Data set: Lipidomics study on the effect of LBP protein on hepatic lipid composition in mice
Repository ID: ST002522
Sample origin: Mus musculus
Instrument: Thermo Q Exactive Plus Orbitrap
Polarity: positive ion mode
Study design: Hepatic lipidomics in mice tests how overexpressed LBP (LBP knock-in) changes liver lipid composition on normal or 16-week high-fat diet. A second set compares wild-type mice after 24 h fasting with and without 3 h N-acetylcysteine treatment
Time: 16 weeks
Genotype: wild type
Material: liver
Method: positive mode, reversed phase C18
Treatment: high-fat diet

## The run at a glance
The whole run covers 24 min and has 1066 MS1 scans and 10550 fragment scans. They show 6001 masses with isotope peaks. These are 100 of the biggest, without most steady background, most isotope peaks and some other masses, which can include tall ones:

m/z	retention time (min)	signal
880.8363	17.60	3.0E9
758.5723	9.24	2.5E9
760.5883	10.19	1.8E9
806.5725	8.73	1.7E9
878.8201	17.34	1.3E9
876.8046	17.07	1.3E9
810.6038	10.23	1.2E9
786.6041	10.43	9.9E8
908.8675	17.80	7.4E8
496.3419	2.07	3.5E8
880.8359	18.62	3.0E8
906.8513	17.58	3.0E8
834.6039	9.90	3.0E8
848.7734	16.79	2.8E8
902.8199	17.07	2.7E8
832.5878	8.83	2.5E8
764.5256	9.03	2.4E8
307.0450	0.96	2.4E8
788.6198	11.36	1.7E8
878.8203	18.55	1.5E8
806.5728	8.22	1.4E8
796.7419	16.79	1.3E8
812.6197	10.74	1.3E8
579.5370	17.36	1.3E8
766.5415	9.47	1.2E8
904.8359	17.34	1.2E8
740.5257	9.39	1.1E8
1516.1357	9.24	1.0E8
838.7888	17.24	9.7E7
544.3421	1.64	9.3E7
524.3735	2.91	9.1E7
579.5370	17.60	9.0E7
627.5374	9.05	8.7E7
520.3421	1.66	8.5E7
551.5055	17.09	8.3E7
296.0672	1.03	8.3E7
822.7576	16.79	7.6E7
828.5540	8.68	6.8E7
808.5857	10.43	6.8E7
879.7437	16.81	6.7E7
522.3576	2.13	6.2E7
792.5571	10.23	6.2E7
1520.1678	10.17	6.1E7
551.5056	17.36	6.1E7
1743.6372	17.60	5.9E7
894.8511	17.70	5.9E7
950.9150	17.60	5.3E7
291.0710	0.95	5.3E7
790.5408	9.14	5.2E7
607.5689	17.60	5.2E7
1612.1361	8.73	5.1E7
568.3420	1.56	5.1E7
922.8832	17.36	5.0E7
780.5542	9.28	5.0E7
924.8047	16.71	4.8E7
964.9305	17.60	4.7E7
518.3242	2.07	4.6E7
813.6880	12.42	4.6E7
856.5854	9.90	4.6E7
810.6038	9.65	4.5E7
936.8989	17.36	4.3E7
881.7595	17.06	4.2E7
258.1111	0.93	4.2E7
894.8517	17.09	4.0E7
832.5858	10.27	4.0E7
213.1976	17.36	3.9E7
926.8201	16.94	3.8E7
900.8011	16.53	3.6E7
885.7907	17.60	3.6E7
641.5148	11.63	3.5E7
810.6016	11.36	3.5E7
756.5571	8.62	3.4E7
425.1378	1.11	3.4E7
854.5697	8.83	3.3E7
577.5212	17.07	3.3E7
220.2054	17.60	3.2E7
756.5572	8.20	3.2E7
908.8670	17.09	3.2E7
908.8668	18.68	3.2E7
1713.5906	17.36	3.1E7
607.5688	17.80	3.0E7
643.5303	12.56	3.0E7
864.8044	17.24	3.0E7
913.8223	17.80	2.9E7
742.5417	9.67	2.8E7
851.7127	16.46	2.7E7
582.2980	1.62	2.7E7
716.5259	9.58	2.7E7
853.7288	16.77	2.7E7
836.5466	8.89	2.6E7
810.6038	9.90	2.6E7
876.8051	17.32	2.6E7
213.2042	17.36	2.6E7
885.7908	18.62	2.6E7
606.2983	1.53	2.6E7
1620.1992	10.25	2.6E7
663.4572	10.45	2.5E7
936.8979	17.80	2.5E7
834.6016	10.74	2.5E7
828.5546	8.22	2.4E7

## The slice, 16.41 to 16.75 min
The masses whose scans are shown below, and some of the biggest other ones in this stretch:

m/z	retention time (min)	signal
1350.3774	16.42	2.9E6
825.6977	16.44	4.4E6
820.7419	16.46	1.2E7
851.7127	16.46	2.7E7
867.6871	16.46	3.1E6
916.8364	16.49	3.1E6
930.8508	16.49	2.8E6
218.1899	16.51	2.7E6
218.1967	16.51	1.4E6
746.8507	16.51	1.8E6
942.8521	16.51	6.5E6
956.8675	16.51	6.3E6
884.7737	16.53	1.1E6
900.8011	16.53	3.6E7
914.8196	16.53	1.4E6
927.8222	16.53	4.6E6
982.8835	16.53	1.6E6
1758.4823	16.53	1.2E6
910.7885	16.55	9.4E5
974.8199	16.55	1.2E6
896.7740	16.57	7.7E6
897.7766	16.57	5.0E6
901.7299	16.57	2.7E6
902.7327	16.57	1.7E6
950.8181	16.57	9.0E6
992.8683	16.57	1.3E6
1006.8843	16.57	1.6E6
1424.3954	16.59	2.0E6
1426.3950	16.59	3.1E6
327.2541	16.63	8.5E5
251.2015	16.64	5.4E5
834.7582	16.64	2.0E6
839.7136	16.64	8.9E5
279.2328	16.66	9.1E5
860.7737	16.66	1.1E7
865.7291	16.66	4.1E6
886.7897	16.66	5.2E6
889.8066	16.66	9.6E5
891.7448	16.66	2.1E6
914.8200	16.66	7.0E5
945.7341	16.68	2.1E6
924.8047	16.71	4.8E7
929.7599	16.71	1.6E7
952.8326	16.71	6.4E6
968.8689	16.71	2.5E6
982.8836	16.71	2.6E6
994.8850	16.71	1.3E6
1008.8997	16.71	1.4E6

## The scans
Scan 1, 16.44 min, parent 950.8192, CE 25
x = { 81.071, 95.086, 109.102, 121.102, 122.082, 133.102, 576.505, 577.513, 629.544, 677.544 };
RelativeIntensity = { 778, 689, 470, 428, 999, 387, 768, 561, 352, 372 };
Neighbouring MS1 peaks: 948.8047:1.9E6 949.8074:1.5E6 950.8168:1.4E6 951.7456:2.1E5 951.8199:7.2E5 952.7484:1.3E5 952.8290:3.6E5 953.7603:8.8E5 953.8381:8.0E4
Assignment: Composition C61H108NO6+; not identified further. Likely class: Glycerolipids. A better scan would help confirm this.
Peaks: 81.071 = C6H9+; 95.086 = C7H11+; 109.102 = C8H13+; 121.102 = C9H13+; 133.102 = C10H13+; 576.505 = C36H66NO4+; 577.513 = C36H67NO4+•; 629.544 = C40H71NO4+•; 677.544 = C44H71NO4+•

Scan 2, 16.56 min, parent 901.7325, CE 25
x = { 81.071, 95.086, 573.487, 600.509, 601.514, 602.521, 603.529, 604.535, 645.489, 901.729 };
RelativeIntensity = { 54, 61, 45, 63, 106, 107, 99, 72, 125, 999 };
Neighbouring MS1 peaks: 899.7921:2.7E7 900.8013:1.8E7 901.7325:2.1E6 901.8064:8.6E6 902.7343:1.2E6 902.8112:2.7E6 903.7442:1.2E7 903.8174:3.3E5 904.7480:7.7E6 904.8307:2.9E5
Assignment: Tentative composition C57H98NaO6+. A better scan would help confirm this. The spectrum may be mixed.

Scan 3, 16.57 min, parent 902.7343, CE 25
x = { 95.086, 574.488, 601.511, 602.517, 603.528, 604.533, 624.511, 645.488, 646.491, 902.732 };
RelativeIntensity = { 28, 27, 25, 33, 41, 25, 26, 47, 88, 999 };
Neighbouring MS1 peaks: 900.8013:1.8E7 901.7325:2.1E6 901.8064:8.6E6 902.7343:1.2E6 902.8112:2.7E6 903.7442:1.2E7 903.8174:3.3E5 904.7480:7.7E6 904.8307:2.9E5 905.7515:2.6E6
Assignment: Tentative composition C57H98NaO6+. What was isolated is the M+1 isotope of that ion. The spectrum may be mixed.

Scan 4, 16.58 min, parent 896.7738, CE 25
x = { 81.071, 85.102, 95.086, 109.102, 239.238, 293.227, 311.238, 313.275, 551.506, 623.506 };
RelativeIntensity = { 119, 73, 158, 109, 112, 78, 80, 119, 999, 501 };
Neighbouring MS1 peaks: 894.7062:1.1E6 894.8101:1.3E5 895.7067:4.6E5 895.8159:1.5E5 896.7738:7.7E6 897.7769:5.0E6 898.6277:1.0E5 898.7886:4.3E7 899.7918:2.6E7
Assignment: [M+NH4]+ of TG 54:6, C57H98O6 (rule-based lipid annotation). Only the total of carbons and double bonds is known.
Peaks: 81.071 = C6H9+; 85.102 = C6H13+; 95.086 = C7H11+; 109.102 = C8H13+; 239.238 = C16H31O+; 311.238 = C22H31O+; 313.275 = C19H37O3+; 551.506 = C35H67O4+; 623.506 = C41H67O4+

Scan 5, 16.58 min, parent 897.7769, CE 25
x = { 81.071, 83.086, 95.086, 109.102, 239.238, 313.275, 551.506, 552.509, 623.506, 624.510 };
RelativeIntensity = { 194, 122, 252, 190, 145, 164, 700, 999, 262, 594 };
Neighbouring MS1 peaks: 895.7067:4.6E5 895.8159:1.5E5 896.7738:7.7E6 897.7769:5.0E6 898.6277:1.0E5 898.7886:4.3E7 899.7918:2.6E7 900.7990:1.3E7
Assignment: Composition C57H102NO6+; not identified further. Likely class: Glycerolipids. What was isolated is the M+1 isotope of that ion.

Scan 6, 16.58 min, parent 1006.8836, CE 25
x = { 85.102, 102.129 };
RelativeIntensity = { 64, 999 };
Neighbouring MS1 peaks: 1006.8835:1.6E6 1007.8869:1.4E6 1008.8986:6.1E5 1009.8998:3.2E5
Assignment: Tentative composition C65H116NO6+.
Peaks: 85.102 = C6H13+

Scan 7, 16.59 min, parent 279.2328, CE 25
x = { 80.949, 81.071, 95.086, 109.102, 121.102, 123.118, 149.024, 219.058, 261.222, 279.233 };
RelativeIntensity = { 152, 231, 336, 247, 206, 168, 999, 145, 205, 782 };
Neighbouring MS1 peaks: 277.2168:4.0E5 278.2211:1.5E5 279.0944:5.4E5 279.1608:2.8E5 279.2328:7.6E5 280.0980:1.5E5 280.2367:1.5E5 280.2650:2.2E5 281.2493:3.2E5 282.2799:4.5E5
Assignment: Composition C18H31O2+; not identified further. The spectrum may be mixed.

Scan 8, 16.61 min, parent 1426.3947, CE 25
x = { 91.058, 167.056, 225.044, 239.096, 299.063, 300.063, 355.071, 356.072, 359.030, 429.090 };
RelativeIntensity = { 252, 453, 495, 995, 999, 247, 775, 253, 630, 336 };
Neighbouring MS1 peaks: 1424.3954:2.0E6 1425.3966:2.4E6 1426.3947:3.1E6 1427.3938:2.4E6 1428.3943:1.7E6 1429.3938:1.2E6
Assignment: Reads as siloxane background ion.

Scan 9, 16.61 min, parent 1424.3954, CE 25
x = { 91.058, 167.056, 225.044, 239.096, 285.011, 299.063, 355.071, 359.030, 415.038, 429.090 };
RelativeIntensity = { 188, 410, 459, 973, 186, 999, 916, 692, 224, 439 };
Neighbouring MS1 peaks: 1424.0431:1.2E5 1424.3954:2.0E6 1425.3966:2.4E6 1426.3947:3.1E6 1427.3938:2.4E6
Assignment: Reads as siloxane background ion.

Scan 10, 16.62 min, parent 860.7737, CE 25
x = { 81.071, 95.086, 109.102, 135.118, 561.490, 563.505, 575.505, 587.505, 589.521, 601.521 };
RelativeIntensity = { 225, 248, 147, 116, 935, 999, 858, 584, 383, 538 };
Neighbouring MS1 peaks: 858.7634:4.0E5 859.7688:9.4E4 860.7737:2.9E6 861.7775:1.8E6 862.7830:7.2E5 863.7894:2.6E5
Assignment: [M+NH4]+ of TG 51:3, C54H98O6 (rule-based lipid annotation). Sum composition; the individual chains are not resolved.
Peaks: 81.071 = C6H9+; 95.086 = C7H11+; 109.102 = C8H13+; 135.118 = C10H15+; 601.521 = C39H69O4+

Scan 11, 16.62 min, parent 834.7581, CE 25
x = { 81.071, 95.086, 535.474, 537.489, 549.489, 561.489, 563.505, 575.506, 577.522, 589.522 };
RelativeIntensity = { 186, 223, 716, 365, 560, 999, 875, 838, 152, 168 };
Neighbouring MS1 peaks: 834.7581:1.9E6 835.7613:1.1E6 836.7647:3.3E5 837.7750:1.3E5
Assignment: [M+NH4]+ of TG 49:2, C52H96O6 (rule-based lipid annotation). Sum composition; the individual chains are not resolved.
Peaks: 81.071 = C6H9+; 95.086 = C7H11+; 577.522 = C37H69O4+; 589.522 = C38H69O4+

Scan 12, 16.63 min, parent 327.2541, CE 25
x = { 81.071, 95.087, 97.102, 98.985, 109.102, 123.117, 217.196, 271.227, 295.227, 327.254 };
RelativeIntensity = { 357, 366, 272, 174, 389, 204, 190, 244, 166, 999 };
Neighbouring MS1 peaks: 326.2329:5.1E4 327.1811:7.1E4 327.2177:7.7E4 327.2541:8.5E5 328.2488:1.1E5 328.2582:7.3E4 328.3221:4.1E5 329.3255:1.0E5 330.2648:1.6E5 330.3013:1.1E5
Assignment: Composition C19H35O4+; not identified further.
Peaks: 81.071 = C6H9+; 95.087 = C7H11+; 97.102 = C7H13+; 109.102 = C8H13+; 123.117 = C9H15+; 217.196 = C16H25+; 327.254 = precursor

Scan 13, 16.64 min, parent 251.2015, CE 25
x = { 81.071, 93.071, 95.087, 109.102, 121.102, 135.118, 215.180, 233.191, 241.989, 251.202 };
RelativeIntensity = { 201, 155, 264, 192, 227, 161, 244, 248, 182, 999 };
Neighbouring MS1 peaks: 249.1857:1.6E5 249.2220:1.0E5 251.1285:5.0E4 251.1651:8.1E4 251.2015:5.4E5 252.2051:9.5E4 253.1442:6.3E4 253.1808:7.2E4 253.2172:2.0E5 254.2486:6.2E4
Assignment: Composition C16H27O2+; not identified further.
Peaks: 81.071 = C6H9+; 93.071 = C7H9+; 95.087 = C7H11+; 109.102 = C8H13+; 121.102 = C9H13+; 135.118 = C10H15+; 215.180 = C16H23+; 233.191 = C16H25O+; 251.202 = precursor

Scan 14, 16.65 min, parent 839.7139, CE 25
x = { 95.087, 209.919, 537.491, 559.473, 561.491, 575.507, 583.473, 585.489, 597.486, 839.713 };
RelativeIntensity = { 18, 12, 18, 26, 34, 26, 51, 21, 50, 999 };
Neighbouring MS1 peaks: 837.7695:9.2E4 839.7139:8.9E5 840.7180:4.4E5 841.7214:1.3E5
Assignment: Elutes with scan 11, and the two masses fit one molecule, C52H96O6, as [M+NH4]+ there and [M+Na]+ here. So this ion is probably C52H96NaO6+.
Peaks: 95.087 = C7H11+; 559.473 = C34H64NaO4+; 583.473 = C36H64NaO4+; 585.489 = C36H66NaO4+; 839.713 = precursor

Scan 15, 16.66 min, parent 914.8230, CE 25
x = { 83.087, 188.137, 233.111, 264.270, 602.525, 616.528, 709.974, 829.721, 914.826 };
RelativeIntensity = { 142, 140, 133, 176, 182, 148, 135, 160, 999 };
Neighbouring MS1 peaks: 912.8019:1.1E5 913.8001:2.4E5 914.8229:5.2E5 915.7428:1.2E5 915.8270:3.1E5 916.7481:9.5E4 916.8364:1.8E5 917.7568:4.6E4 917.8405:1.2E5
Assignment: Composition C58H108NO6+; not identified further. A better scan would help confirm this.

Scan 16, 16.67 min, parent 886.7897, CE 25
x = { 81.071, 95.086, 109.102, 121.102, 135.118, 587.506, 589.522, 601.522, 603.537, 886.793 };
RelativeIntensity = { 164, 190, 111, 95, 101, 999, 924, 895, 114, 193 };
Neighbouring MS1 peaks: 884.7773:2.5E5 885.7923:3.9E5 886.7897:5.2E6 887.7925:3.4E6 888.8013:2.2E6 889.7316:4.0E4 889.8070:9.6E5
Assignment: Level 3: TG 53:4 | C56H100O6 | [M+NH4]+.
Peaks: 81.071 = C6H9+; 95.086 = C7H11+; 109.102 = C8H13+; 121.102 = C9H13+; 135.118 = C10H15+; 587.506 = C38H67O4+; 589.522 = C38H69O4+; 601.522 = C39H69O4+; 603.537 = C39H71O4+; 886.793 = precursor

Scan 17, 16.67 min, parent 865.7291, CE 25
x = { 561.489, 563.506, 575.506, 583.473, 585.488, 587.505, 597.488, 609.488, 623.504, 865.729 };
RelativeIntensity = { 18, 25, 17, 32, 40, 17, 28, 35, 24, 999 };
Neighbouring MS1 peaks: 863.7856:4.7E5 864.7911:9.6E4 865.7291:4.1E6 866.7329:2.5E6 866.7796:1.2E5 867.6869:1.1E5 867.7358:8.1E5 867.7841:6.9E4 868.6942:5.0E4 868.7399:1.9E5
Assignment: Appears at about the same time as scan 10, and together they fit one molecule, C54H98O6, as [M+NH4]+ there and [M+Na]+ here. So this ion is probably C54H98NaO6+.
Peaks: 561.489 = C34H66NaO4+; 563.506 = C34H68NaO4+; 583.473 = C36H64NaO4+; 587.505 = C36H68NaO4+; 597.488 = C37H66NaO4+; 609.488 = C38H66NaO4+; 623.504 = C39H68NaO4+; 865.729 = precursor

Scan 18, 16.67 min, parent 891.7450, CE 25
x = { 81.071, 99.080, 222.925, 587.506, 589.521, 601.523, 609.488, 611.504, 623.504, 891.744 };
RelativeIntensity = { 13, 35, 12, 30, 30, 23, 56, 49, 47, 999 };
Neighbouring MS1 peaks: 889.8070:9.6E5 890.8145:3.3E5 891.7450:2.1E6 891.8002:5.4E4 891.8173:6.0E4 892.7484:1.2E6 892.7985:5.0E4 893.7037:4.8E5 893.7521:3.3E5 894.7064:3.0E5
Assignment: Comes out with scan 16, and together they fit one molecule, C56H100O6, as [M+NH4]+ there and [M+Na]+ here. So this ion is probably C56H100NaO6+.
Peaks: 81.071 = C6H9+; 589.521 = C36H70NaO4+; 609.488 = C38H66NaO4+; 611.504 = C38H68NaO4+; 623.504 = C39H68NaO4+; 891.744 = precursor

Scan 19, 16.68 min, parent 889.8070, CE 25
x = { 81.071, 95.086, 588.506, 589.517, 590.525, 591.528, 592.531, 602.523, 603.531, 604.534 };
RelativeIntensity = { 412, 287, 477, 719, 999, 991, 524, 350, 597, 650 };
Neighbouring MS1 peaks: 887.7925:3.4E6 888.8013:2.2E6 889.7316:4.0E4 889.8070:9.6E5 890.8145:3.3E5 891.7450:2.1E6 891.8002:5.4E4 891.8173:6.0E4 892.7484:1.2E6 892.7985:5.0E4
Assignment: Composition C56H106NO6+; not identified further. What was isolated is the M+1 isotope of that ion.

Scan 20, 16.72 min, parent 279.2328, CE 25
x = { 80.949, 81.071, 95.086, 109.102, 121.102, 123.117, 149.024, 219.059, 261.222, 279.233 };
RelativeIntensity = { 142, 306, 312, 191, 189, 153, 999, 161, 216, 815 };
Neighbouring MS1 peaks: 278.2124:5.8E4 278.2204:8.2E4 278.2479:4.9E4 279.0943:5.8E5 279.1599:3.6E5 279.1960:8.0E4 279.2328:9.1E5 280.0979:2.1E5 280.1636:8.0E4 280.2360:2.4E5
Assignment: Composition C18H31O2+; not identified further. May be an in-source fragment. The spectrum may be mixed.

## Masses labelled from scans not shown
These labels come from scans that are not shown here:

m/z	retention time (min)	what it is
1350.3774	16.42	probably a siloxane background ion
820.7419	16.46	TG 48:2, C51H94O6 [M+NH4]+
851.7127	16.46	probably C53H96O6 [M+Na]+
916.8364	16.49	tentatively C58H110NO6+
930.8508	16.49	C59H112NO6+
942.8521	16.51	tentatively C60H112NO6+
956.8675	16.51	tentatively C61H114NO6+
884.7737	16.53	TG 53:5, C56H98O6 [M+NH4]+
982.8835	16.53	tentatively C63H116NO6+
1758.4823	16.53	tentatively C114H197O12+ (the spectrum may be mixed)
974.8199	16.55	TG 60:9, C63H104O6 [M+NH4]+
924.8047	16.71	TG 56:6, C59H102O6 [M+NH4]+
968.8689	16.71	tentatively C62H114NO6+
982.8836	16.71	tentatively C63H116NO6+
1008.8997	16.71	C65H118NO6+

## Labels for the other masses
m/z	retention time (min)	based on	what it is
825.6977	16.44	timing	probably [M+Na]+ of the molecule that gives 820.7419 (TG 48:2)
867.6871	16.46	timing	probably [M+K]+ of the molecule that gives 851.7127 (C53H96O6)
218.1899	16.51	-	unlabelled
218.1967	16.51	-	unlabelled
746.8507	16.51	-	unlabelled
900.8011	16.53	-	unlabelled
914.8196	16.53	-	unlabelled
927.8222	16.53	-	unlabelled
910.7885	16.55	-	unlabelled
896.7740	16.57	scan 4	TG 54:6, C57H98O6 [M+NH4]+
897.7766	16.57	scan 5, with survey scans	probably an isotope peak of 896.7740
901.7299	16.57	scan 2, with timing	probably [M+Na]+ of the molecule that gives 896.7740 (TG 54:6)
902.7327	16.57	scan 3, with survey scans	probably an isotope peak of 901.7299
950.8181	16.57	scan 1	probably C61H108NO6+
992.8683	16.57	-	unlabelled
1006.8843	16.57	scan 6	tentatively C65H116NO6+
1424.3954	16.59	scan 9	probably a siloxane background ion
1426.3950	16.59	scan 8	probably a siloxane background ion
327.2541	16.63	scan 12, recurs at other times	C19H35O4+ (perhaps background, or a peak's tail)
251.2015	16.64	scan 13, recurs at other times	C16H27O2+ (perhaps background, or a peak's tail)
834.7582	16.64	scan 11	TG 49:2, C52H96O6 [M+NH4]+
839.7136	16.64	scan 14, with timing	probably [M+Na]+ of the molecule that gives 834.7582 (TG 49:2)
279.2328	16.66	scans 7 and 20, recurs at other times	probably C18H31O2+ (the spectrum may be mixed) (perhaps background, or a peak's tail)
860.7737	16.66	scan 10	TG 51:3, C54H98O6 [M+NH4]+
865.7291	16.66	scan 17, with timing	probably [M+Na]+ of the molecule that gives 860.7737 (TG 51:3)
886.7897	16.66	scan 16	TG 53:4, C56H100O6 [M+NH4]+
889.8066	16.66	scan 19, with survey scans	probably an isotope peak of 888.8012
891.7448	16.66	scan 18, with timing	probably [M+Na]+ of the molecule that gives 886.7897 (TG 53:4)
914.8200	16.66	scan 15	probably C58H108NO6+
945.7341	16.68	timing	probably [M+K]+ of the molecule that gives 924.8047 (TG 56:6)
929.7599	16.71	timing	probably [M+Na]+ of the molecule that gives 924.8047 (TG 56:6)
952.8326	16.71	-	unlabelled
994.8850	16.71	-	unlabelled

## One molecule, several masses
- At 16.46 min, 2 masses probably come from one molecule, TG 48:2 (C51H94O6): 820.7419 [M+NH4]+ and 825.6977 [M+Na]+.
- At 16.46 min, 2 masses probably come from one molecule, C53H96O6: 851.7127 [M+Na]+ and 867.6871 [M+K]+.
- At 16.57 min, 2 masses probably come from one molecule, TG 54:6 (C57H98O6): 896.7740 [M+NH4]+ and 901.7299 [M+Na]+.
- At 16.64 min, 2 masses probably come from one molecule, TG 49:2 (C52H96O6): 834.7582 [M+NH4]+ and 839.7136 [M+Na]+.
- At 16.66 min, 2 masses probably come from one molecule, TG 51:3 (C54H98O6): 860.7737 [M+NH4]+ and 865.7291 [M+Na]+.
- At 16.66 min, 2 masses probably come from one molecule, TG 53:4 (C56H100O6): 886.7897 [M+NH4]+ and 891.7448 [M+Na]+.
- At 16.71 min, 3 masses probably come from one molecule, TG 56:6 (C59H102O6): 924.8047 [M+NH4]+, 929.7599 [M+Na]+ and 945.7341 [M+K]+.